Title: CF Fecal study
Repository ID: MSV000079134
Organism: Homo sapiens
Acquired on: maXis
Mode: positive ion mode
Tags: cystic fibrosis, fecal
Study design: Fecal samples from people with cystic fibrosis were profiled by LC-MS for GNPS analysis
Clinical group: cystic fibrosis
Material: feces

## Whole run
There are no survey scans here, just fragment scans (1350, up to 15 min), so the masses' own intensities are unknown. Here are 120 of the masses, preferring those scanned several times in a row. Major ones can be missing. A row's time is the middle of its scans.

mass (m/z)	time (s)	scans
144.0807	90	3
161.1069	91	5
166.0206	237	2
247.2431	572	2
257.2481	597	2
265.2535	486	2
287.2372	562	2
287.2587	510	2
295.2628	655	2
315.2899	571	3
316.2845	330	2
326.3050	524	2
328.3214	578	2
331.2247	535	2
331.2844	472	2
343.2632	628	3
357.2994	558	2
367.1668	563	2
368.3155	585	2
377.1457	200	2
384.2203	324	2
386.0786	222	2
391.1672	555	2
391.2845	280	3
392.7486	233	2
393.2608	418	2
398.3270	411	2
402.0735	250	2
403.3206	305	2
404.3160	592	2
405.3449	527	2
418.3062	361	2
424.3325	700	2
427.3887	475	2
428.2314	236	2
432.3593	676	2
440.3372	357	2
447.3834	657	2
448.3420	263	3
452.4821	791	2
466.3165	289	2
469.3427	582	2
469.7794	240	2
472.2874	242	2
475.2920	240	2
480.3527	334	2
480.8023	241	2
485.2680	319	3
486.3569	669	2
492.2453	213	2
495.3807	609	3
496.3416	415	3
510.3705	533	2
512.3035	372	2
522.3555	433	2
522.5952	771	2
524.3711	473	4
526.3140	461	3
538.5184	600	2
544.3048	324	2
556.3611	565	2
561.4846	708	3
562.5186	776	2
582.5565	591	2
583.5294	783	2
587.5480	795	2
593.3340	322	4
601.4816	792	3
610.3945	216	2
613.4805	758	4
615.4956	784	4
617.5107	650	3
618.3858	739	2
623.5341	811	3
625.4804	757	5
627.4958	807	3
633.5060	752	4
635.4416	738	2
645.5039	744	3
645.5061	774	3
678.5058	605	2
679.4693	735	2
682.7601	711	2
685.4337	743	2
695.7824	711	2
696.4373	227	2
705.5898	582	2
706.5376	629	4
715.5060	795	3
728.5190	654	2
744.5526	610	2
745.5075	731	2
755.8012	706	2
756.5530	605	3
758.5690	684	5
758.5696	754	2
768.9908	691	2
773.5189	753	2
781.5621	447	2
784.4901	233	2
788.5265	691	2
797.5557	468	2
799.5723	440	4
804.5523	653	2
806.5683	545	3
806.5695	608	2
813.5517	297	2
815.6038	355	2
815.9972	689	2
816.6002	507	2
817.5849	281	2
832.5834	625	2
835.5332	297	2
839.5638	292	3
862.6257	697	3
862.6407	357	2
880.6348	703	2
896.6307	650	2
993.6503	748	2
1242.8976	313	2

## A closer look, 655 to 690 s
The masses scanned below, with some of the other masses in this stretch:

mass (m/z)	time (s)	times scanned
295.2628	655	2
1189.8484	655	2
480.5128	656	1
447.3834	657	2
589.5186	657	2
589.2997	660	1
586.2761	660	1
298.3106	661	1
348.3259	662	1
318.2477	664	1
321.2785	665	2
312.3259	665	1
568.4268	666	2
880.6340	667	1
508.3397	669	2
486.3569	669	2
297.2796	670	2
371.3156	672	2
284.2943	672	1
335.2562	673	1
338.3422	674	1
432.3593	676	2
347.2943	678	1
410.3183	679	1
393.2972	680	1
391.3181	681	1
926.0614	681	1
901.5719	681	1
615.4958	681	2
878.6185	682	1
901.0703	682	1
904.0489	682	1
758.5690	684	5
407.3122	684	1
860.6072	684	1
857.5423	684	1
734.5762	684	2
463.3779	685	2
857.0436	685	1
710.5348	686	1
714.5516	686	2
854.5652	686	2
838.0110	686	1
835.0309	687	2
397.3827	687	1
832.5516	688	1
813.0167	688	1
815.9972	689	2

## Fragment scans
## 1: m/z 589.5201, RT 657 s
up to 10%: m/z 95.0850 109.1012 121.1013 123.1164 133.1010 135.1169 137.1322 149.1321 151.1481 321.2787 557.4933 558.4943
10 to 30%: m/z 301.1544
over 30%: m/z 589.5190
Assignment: Ion formula probably C38H69O4+. Estimated probability 0.69.
Annotated peaks: m/z 589.5190 C38H69O4+ (precursor); m/z 557.4933 C37H65O3+ (CH4O lost); m/z 321.2787 C21H37O2+; m/z 151.1481 C11H19+; m/z 149.1321 C11H17+; m/z 137.1322 C10H17+; m/z 135.1169 C10H15+; m/z 133.1010 C10H13+; m/z 123.1164 C9H15+; m/z 121.1013 C9H13+; m/z 109.1012 C8H13+; m/z 95.0850 C7H11+

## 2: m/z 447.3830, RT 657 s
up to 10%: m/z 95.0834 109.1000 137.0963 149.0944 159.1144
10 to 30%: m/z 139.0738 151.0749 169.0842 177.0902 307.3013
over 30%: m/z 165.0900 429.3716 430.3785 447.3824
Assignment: C29H51O3+; most likely C29H50O3 as [M+H]+. No structure assigned. Estimated probability 0.89.
Annotated peaks: m/z 447.3824 C29H51O3+ (precursor); m/z 430.3785 C29H50O2+•; m/z 429.3716 C29H49O2+ (H2O lost); m/z 177.0902 C11H13O2+; m/z 165.0900 C10H13O2+; m/z 151.0749 C9H11O2+; m/z 137.0963 C9H13O+
Chance of each structure for C29H50O3 [M+H]+: 47% Tocopherylquinone, CC1=C(C)C(=O)C(CCC(C)(O)CCCC(C)CCCC(C)CCCC(C)C)=C(C)C1=O; 3% CCCCCCCCCCCCCCCCC(C)(O)CCC1=C(C)C(=O)C(C)=C(C)C1=O; 50% other

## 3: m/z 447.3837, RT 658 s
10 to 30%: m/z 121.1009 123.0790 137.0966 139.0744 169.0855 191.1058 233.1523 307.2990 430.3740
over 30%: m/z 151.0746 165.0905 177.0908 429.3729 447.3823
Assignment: Ion formula C29H51O3+; adduct and structure open. Estimated probability 0.99.
Annotated peaks: m/z 447.3823 C29H51O3+ (precursor); m/z 429.3729 C29H49O2+ (H2O lost); m/z 307.2990 C21H39O+ (C8H12O2 lost); m/z 233.1523 C15H21O2+; m/z 191.1058 C12H15O2+; m/z 177.0908 C11H13O2+; m/z 169.0855 C9H13O3+; m/z 165.0905 C10H13O2+; m/z 151.0746 C9H11O2+; m/z 139.0744 C8H11O2+; m/z 137.0966 C9H13O+; m/z 121.1009 C9H13+

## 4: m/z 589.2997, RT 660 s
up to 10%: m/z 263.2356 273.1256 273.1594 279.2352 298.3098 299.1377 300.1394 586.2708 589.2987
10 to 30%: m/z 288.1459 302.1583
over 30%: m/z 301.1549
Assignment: C33H41N4O6+; most likely C33H40N4O6 as [M+H]+. No structure assigned. Estimated probability 0.76. Likely class: Tetrapyrroles and derivatives.
Annotated peaks: m/z 589.2987 C33H41N4O6+ (precursor); m/z 301.1549 C17H21N2O3+; m/z 299.1377 C17H19N2O3+; m/z 288.1459 C16H20N2O3+•; m/z 273.1594 C16H21N2O2+
Chance of each structure for C33H40N4O6 [M+H]+: 25% CCC1=C(C)C(=Cc2[nH]c(Cc3[nH]c(C=C4NC(=O)C(CC)=C4C)c(C)c3CCC(=O)O)c(CCC(=O)O)c2C)NC1=O; 20% CCC1=C(C)C(=Cc2[nH]c(Cc3[nH]c(C=C4NC(=O)C(C)=C4CC)c(C)c3CCC(=O)O)c(CCC(=O)O)c2C)NC1=O; 6% CCC1=C(C)C(=O)N=C1Cc1[nH]c(Cc2[nH]c(CC3=NC(=O)C(C)=C3CC)c(C)c2CCC(=O)O)c(CCC(=O)O)c1C; 4% CCC1=C(C)C(=O)NC1=Cc1[nH]c(Cc2[nH]c(CC3=NC(=O)C(C)=C3CC)c(CCC(=O)O)c2C)c(C)c1CCC(=O)O; 45% other

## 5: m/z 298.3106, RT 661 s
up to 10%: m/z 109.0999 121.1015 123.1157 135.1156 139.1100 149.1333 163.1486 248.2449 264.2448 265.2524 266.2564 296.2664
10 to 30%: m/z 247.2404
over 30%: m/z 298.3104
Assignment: Ion formula probably C19H40NO+.

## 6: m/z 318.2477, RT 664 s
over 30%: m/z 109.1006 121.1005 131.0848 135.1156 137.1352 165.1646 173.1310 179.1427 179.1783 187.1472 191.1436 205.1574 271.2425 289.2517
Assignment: Fragments with one fitting formula: 109.1006 C8H13+.

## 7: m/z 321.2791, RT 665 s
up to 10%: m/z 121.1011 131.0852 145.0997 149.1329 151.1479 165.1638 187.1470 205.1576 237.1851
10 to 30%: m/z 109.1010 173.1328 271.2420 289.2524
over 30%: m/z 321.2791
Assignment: C21H37O2+; most likely C21H36O2 as [M+H]+. No structure assigned. Estimated probability 0.96. Likely class: Fatty Acyls.
Annotated peaks: m/z 321.2791 C21H37O2+ (precursor); m/z 289.2524 C20H33O+ (CH4O lost); m/z 271.2420 C20H31+; m/z 237.1851 C15H25O2+ (C6H12 lost); m/z 205.1576 C14H21O+ (C7H16O lost); m/z 173.1328 C13H17+; m/z 165.1638 C12H21+ (C9H16O2 lost); m/z 151.1479 C11H19+ (C10H18O2 lost); m/z 149.1329 C11H17+ (C10H20O2 lost); m/z 131.0852 C10H11+; m/z 121.1011 C9H13+; m/z 109.1010 C8H13+

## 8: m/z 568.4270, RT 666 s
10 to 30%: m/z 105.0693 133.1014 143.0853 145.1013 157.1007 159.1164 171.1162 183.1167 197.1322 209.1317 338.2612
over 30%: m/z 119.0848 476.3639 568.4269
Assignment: Fragments with one fitting formula: 171.1162 C13H15+, 159.1164 C12H15+, 157.1007 C12H13+, 145.1013 C11H13+, 143.0853 C11H11+, 133.1014 C10H13+, 119.0848 C9H11+, 105.0693 C8H9+.

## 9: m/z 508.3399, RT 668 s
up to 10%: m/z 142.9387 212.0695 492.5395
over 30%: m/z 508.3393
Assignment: Ion formula probably C30H47NNaO4+. This ion alone may not settle the call.

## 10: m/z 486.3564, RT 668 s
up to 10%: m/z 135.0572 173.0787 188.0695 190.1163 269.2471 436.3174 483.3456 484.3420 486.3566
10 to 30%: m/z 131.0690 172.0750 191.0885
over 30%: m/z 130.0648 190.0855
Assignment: Ion formula probably C30H48NO4+. Estimated probability 0.70.
Annotated peaks: m/z 486.3566 C30H48NO4+ (precursor); m/z 190.0855 C11H12NO2+; m/z 188.0695 C11H10NO2+; m/z 172.0750 C11H10NO+; m/z 130.0648 C9H8N+

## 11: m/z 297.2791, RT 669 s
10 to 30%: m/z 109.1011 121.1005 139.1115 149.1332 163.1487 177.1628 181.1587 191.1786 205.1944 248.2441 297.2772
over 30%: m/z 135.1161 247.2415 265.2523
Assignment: C19H37O2+; most likely C19H36O2 as [M+H]+. No structure assigned. Estimated probability 0.95. Likely class: Fatty Acyls.
Annotated peaks: m/z 297.2772 C19H37O2+ (precursor); m/z 265.2523 C18H33O+ (CH4O lost); m/z 247.2415 C18H31+; m/z 181.1587 C12H21O+ (C7H16O lost); m/z 163.1487 C12H19+; m/z 149.1332 C11H17+; m/z 139.1115 C9H15O+ (C10H22O lost); m/z 135.1161 C10H15+; m/z 121.1005 C9H13+; m/z 109.1011 C8H13+ (C11H24O2 lost)

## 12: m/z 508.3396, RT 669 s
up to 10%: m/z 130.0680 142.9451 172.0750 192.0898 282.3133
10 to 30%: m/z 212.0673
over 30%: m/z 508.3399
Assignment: Ion formula probably C30H47NNaO4+. This ion alone may not settle the call. Estimated probability 0.69.
Annotated peaks: m/z 508.3399 C30H47NNaO4+ (precursor); m/z 212.0673 C11H11NNaO2+; m/z 172.0750 C11H10NO+

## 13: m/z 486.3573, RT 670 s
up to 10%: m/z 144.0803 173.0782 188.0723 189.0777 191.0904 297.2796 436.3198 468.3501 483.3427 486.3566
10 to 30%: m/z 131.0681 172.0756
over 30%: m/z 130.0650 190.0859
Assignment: Ion formula probably C30H48NO4+. Estimated probability 0.70.
Annotated peaks: m/z 297.2796 C19H37O2+ (C11H11NO2 lost); m/z 190.0859 C11H12NO2+; m/z 172.0756 C11H10NO+; m/z 144.0803 C10H10N+; m/z 130.0650 C9H8N+

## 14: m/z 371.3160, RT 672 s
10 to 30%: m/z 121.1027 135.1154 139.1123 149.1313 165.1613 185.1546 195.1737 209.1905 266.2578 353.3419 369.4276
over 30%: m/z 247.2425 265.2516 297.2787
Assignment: C22H43O4+; most likely C22H42O4 as [M+H]+. No structure assigned. Estimated probability 0.96.
Annotated peaks: m/z 297.2787 C19H37O2+ (C3H6O2 lost); m/z 265.2516 C18H33O+ (C4H10O3 lost); m/z 209.1905 C14H25O+ (C8H18O3 lost); m/z 195.1737 C13H23O+ (C9H20O3 lost); m/z 149.1313 C11H17+; m/z 139.1123 C9H15O+
Chance of each structure for C22H42O4 [M+H]+: 10% methyl 12-propanoyloxyoctadecanoate, CCCCCCC(CCCCCCCCCCC(=O)OC)OC(=O)CC; 5% CCCCCCCCCC(CCCCCCCC(=O)OC)OC(=O)CC (in silico); 4% CCCCCCCCC(CCCCCCCCC(=O)OC)OC(=O)CC (in silico); 81% other

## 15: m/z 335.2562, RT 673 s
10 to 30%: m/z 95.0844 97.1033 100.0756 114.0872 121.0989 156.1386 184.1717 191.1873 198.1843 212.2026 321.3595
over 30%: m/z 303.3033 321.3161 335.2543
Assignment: Fragments with one fitting formula: 156.1386 C9H18NO+, 100.0756 C5H10NO+.

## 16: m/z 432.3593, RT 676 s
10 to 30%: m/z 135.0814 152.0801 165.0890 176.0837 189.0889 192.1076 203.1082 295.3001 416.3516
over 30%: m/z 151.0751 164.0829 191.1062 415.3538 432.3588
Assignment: Formula candidates: C26H46N3O2+, score 0.61; C24H51NO3P+, score 0.38. If right, neutral C26H45N3O2, [M+H]+. Assuming C26H46N3O2+: fragments: 295.3001 C20H39O+, 191.1062 C12H15O2+, 151.0751 C9H11O2+.

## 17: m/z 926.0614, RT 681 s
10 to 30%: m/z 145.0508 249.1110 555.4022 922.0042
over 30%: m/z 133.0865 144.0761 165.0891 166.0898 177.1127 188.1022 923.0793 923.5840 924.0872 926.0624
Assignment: Fragments with one fitting formula: 144.0761 C5H10N3O2+, 133.0865 C6H13O3+. Commonly read as 133.0865 (polyethylene glycol unit), though other structures fit.

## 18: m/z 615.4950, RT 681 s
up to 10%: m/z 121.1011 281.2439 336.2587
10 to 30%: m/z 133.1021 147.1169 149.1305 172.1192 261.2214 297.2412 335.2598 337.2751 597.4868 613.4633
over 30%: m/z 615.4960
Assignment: Ion formula probably C39H67O5+. This scan alone may not settle the call.

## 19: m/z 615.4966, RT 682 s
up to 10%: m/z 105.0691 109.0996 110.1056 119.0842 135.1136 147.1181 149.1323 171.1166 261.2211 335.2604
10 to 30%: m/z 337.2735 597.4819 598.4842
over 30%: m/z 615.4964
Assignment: Ion formula probably C39H67O5+.

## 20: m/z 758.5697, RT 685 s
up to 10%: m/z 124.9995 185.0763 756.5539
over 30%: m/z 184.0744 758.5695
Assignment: Probably PC 34:2, C42H80NO8P, as [M+H]+. Estimated probability 0.87.
Annotated peaks: m/z 758.5695 C42H81NO8P+ (precursor); m/z 124.9995 C2H6O4P+

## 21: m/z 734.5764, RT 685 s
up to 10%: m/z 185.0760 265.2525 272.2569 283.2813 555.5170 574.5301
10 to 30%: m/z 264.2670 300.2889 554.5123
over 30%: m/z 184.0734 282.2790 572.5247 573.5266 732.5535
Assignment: Losses from the precursor: C6H10O5 to 572.5247, C6H12O6 to 554.5123.

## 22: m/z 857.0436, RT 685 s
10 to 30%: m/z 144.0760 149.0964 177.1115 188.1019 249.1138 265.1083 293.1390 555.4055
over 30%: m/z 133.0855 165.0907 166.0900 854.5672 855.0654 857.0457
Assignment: Fragments with one fitting formula: 149.0964 C10H13O+, 144.0760 C5H10N3O2+.

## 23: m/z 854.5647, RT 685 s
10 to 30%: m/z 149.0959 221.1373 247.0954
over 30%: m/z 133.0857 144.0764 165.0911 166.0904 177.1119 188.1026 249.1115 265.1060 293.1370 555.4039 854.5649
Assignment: Fragments with one fitting formula: 149.0959 C10H13O+, 144.0764 C5H10N3O2+.

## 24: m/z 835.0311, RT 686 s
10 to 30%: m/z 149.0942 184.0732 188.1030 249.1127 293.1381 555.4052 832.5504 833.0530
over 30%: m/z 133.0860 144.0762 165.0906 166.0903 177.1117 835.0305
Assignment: Fragments with one fitting formula: 144.0762 C5H10N3O2+, 133.0860 C6H13O3+. Commonly read as 133.0860 (polyethylene glycol unit), though other structures fit.

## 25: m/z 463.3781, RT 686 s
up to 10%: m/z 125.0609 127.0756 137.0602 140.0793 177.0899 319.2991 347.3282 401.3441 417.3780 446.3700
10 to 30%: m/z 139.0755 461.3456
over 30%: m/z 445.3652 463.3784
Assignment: Ion formula probably C29H51O4+. Estimated probability 0.64.
Annotated peaks: m/z 463.3784 C29H51O4+ (precursor); m/z 445.3652 C29H49O3+ (H2O lost); m/z 319.2991 C22H39O+ (C7H12O3 lost); m/z 177.0899 C11H13O2+; m/z 139.0755 C8H11O2+; m/z 137.0602 C8H9O2+; m/z 127.0756 C7H11O2+

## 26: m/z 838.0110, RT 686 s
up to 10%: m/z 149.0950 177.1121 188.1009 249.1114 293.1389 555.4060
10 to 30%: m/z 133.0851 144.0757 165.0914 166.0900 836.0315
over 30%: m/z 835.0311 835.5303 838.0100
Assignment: Fragments with one fitting formula: 165.0914 C10H13O2+, 144.0757 C5H10N3O2+.

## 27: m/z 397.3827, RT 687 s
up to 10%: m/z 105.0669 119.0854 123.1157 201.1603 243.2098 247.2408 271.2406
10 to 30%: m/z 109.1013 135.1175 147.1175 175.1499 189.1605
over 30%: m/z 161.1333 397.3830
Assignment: Ion formula C29H49+; adduct and structure open. Estimated probability 0.95. Likely class: Steroids and steroid derivatives.
Annotated peaks: m/z 397.3830 C29H49+ (precursor); m/z 271.2406 C20H31+ (C9H18 lost); m/z 247.2408 C18H31+ (C11H18 lost); m/z 243.2098 C18H27+ (C11H22 lost); m/z 147.1175 C11H15+; m/z 135.1175 C10H15+; m/z 123.1157 C9H15+; m/z 119.0854 C9H11+; m/z 109.1013 C8H13+

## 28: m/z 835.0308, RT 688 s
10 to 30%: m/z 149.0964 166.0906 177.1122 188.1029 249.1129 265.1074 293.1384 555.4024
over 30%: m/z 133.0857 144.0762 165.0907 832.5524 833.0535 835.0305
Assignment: Fragments with one fitting formula: 149.0964 C10H13O+, 144.0762 C5H10N3O2+.

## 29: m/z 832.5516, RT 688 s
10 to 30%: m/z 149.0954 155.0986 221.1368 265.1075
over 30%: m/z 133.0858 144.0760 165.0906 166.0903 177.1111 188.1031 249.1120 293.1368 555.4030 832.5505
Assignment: Fragments with one fitting formula: 144.0760 C5H10N3O2+, 133.0858 C6H13O3+. Commonly read as 133.0858 (polyethylene glycol unit), though other structures fit.

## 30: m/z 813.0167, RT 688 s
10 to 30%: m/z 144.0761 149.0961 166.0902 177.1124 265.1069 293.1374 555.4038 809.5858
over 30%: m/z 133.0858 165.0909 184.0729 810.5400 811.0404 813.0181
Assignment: Fragments with one fitting formula: 149.0961 C10H13O+, 144.0761 C5H10N3O2+, 133.0858 C6H13O3+. Commonly read as 133.0858 (polyethylene glycol unit), though other structures fit.

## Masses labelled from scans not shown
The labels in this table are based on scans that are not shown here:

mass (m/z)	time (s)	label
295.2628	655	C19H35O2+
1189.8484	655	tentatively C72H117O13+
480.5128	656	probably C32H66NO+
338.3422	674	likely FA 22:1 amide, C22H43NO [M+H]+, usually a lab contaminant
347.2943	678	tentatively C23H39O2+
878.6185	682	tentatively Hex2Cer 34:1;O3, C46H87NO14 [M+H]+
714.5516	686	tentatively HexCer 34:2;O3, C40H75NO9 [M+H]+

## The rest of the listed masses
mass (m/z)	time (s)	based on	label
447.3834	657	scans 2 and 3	probably C29H50O3 [M+H]+
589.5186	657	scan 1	tentatively C38H69O4+
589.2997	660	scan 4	probably C33H40N4O6 [M+H]+
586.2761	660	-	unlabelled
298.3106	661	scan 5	tentatively C19H40NO+
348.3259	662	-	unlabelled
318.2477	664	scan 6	unlabelled
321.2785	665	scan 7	probably C21H36O2 [M+H]+
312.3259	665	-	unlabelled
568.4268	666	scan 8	unlabelled
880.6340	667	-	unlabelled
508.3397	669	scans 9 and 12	tentatively C30H47NNaO4+
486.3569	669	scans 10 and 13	tentatively C30H48NO4+
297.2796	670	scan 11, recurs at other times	probably C19H36O2 [M+H]+ (perhaps background, or a peak's tail)
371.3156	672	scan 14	probably C22H42O4 [M+H]+
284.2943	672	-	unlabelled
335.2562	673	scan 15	unlabelled
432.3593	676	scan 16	unlabelled
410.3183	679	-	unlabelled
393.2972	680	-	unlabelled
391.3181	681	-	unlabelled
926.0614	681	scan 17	unlabelled
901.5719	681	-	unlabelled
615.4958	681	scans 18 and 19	tentatively C39H67O5+
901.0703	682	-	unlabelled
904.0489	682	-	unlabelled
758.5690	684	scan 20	likely PC 34:2, C42H80NO8P [M+H]+
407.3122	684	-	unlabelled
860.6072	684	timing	probably [M+H-H2O]+ of the molecule that gives 878.6185 (tentatively Hex2Cer 34:1;O3)
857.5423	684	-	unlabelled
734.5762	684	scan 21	unlabelled
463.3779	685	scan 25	tentatively C29H51O4+
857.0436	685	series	likely a PEG-type polymer or detergent, one of a series 44.026 Da apart in neutral mass
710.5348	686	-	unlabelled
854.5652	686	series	likely a PEG-type polymer or detergent, one of a series 44.026 Da apart in neutral mass
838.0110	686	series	likely a PEG-type polymer or detergent, one of a series 44.026 Da apart in neutral mass
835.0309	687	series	likely a PEG-type polymer or detergent, one of a series 44.026 Da apart in neutral mass
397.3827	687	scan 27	C29H49+
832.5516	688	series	likely a PEG-type polymer or detergent, one of a series 44.026 Da apart in neutral mass
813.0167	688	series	likely a PEG-type polymer or detergent, one of a series 44.026 Da apart in neutral mass
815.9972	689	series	likely a PEG-type polymer or detergent, one of a series 44.026 Da apart in neutral mass

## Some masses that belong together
- At 682 s, 2 masses probably come from one molecule, tentatively Hex2Cer 34:1;O3 (C46H87NO14): 878.6185 [M+H]+ and 860.6072 [M+H-H2O]+.